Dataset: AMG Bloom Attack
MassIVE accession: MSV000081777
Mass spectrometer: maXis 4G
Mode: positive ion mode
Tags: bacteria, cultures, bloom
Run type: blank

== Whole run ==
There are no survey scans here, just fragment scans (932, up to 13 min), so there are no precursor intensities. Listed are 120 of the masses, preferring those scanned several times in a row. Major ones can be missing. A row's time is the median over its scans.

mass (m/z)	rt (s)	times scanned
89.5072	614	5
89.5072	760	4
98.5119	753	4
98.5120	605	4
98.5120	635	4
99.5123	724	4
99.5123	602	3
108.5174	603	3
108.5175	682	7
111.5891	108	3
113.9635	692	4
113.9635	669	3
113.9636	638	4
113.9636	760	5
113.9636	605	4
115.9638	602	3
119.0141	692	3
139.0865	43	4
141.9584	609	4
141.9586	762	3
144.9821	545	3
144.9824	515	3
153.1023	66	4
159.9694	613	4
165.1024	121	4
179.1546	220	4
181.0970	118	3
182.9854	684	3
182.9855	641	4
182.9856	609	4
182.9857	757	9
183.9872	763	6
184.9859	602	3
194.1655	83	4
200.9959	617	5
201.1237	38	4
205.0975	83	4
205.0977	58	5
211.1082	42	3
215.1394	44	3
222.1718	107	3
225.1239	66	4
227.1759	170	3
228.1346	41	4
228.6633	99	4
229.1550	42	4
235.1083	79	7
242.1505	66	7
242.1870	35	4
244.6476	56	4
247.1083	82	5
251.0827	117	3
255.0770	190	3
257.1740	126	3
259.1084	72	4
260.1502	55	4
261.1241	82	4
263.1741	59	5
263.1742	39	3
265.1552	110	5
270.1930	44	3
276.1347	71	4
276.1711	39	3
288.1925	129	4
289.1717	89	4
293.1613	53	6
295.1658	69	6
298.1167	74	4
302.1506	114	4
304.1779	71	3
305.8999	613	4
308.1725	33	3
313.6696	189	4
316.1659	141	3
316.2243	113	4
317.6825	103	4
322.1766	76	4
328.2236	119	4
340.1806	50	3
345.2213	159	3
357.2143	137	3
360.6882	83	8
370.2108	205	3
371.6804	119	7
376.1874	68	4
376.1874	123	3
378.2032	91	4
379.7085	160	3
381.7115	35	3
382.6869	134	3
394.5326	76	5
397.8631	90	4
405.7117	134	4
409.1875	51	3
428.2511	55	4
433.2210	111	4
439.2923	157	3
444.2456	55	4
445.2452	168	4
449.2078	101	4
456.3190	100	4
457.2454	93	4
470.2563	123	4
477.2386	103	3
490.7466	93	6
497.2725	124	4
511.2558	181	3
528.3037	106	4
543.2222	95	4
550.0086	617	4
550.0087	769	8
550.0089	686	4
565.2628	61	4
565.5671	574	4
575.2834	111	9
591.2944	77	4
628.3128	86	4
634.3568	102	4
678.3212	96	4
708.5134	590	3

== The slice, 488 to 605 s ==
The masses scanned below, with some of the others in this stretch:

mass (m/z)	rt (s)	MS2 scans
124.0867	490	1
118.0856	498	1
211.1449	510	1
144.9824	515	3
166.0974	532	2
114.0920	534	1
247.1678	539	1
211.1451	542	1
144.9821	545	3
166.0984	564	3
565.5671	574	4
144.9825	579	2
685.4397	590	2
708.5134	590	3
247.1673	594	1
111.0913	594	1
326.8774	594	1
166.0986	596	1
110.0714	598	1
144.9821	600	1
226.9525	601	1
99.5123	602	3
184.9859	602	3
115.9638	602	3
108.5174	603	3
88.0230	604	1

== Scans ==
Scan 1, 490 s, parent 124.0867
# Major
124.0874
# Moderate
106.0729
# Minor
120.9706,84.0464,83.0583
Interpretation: Composition C6H10N3+; not identified further. This scan alone may not settle the call.

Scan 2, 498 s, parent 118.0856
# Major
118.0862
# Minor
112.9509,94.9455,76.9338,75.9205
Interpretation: Best ion formula, uncertain: C5H12NO2+.

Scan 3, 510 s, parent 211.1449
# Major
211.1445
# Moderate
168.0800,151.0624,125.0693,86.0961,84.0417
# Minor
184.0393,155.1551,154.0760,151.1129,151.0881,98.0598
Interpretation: Best ion formula, uncertain: C11H19N2O2+.
Peak formulas, by exact mass:
- 86.0961 C5H12N+
- 98.0598 C5H8NO+
- 125.0693 C6H9N2O+ (loss of C5H10O)
- 151.0881 C8H11N2O+ (loss of C3H8O)
- 151.1129 C10H15O+ (loss of CH4N2O)
- 155.1551 C9H19N2+ (loss of C2O2)
- 211.1445 C11H19N2O2+ (precursor)

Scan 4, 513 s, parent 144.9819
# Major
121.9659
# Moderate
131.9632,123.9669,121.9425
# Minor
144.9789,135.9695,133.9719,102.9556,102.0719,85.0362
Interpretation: Reads as inorganic or metal-containing ion.

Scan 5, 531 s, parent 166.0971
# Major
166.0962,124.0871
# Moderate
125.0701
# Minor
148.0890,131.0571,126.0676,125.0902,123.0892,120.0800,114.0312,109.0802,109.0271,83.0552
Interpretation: C8H12N3O+; most likely C8H11N3O as [M+H]+. No structure assigned.
Peak formulas, by exact mass:
- 124.0871 C6H10N3+ (loss of C2H2O)
- 125.0701 C6H9N2O+ (loss of C2H3N)
- 126.0676 C5H8N3O+ (loss of C3H4)
- 166.0962 C8H12N3O+ (precursor)
Possible structures for C8H11N3O [M+H]+ (probability):
- CC(=O)Nc1ccc(C)c(N)n1 (in silico) 4%
- CC(=O)Nc1cc(C)cc(N)n1 (in silico) 3%
- CC(=O)Nc1nc(N)ccc1C (in silico) 3%
- something else 90%

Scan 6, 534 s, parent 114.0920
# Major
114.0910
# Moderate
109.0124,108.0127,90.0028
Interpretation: Best ion formula, uncertain: C6H12NO+.

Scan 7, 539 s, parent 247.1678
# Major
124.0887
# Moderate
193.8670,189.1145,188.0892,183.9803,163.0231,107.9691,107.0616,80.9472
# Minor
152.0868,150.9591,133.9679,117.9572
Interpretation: Best ion formula, uncertain: C12H19N6+. This scan alone may not settle the call. Much of the strong signal is not assigned to this ion.

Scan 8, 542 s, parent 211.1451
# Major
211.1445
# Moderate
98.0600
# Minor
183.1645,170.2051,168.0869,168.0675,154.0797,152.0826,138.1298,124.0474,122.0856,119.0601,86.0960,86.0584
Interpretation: Composition C11H19N2O2+; not identified further. This scan alone may not settle the call.

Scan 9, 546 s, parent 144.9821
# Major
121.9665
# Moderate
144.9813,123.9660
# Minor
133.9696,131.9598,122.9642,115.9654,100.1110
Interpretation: Reads as inorganic or metal-containing ion.

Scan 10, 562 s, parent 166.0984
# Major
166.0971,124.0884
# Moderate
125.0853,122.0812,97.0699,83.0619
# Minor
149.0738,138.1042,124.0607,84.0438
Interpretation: Composition C8H12N3O+; not identified further. This scan alone may not settle the call.

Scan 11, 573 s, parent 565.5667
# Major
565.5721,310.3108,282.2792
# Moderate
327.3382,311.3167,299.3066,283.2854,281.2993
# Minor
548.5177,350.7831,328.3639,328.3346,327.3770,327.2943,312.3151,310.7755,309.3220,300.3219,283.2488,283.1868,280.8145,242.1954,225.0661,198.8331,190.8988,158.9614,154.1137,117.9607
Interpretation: [M+H]+ of C36H72N2O2; probably N-[2-(hexadecanoylamino)ethyl]octadecanamide, CCCCCCCCCCCCCCCCCC(=O)NCCNC(=O)CCCCCCCCCCCCCCC or a near isomer.
Peak formulas, by exact mass:
- 282.2792 C18H36NO+
- 299.3066 C18H39N2O+
- 310.3108 C20H40NO+
- 327.3382 C20H43N2O+
- 565.5721 C36H73N2O2+ (precursor)

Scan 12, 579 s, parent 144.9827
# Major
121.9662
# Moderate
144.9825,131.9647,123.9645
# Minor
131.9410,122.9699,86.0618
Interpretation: Reads as inorganic or metal-containing ion.

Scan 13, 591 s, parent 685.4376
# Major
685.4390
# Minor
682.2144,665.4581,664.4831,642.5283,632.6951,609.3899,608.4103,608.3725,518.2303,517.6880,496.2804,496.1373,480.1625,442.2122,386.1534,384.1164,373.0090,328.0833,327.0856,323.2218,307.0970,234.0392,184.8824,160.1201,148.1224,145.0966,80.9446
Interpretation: Best ion formula, uncertain: C42H63NaO4P+. Another ion of the same compound would help confirm this.

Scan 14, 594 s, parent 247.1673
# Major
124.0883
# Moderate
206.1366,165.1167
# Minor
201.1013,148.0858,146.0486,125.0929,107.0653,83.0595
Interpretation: Best ion formula, uncertain: C12H19N6+.
Peak formulas, by exact mass:
- 83.0595 C4H7N2+
- 124.0883 C6H10N3+
- 148.0858 C8H10N3+ (loss of C4H9N3)

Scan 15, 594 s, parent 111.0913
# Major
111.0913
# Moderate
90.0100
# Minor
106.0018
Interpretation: Best ion formula, uncertain: C6H11N2+. This scan alone may not settle the call.

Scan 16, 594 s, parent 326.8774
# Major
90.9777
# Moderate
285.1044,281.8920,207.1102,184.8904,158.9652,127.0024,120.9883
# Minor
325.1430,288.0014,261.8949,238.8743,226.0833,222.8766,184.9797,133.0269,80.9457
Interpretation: Likely salt cluster ion: C2H6O6Cl2Na4K+. This scan alone may not settle the call.

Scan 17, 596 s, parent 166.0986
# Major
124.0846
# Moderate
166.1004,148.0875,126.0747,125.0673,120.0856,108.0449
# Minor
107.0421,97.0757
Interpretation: Composition C8H12N3O+; not identified further. This scan alone may not settle the call. Much of the strong signal is not assigned to this ion.

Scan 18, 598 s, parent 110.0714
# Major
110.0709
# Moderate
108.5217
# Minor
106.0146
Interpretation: Composition C5H8N3+; not identified further. This scan alone may not settle the call.

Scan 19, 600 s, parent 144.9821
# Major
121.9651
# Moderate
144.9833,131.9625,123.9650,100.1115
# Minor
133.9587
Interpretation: Reads as inorganic or metal-containing ion.

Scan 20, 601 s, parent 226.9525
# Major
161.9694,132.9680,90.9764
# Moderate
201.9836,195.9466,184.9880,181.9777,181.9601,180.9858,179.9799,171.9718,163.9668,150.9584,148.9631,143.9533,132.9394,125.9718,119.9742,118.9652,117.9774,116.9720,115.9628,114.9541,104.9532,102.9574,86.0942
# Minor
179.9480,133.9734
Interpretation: Reads as salt cluster ion. This scan alone may not settle the call.

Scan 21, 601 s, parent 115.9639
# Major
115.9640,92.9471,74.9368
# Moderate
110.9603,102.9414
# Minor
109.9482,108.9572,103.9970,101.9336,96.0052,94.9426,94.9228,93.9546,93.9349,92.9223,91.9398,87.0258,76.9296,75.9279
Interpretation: Reads as inorganic or metal-containing ion.

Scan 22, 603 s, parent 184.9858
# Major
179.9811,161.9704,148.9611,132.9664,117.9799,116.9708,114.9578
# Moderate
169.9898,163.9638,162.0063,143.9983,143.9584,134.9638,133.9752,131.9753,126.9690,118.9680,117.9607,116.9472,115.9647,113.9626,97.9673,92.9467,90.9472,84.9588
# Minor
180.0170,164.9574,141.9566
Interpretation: Reads as inorganic or metal-containing ion.

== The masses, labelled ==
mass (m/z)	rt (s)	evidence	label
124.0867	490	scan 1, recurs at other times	probably C6H10N3+ (perhaps background, or a peak's tail)
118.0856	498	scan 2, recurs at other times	tentatively C5H12NO2+ (perhaps background, or a peak's tail)
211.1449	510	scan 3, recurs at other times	tentatively C11H19N2O2+ (perhaps background, or a peak's tail)
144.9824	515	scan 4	probably an inorganic or metal-containing ion
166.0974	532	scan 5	probably C8H11N3O [M+H]+
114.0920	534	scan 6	tentatively C6H12NO+
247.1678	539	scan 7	tentatively C12H19N6+ (the spectrum may be mixed)
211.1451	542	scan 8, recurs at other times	probably C11H19N2O2+ (perhaps background, or a peak's tail)
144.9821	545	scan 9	probably an inorganic or metal-containing ion
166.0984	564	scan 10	probably C8H12N3O+
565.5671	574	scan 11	likely N-[2-(hexadecanoylamino)ethyl]octadecanamide or an isomer, C36H72N2O2 [M+H]+, usually a lab contaminant
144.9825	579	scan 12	probably an inorganic or metal-containing ion
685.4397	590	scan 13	tentatively C42H63NaO4P+
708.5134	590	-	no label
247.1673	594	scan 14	tentatively C12H19N6+
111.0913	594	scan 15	tentatively C6H11N2+
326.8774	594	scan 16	probably a salt cluster ion
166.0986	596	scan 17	probably C8H12N3O+ (the spectrum may be mixed)
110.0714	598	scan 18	probably C5H8N3+
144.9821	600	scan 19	probably an inorganic or metal-containing ion
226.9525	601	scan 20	probably a salt cluster ion
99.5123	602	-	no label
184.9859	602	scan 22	probably an inorganic or metal-containing ion
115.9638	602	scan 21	probably an inorganic or metal-containing ion
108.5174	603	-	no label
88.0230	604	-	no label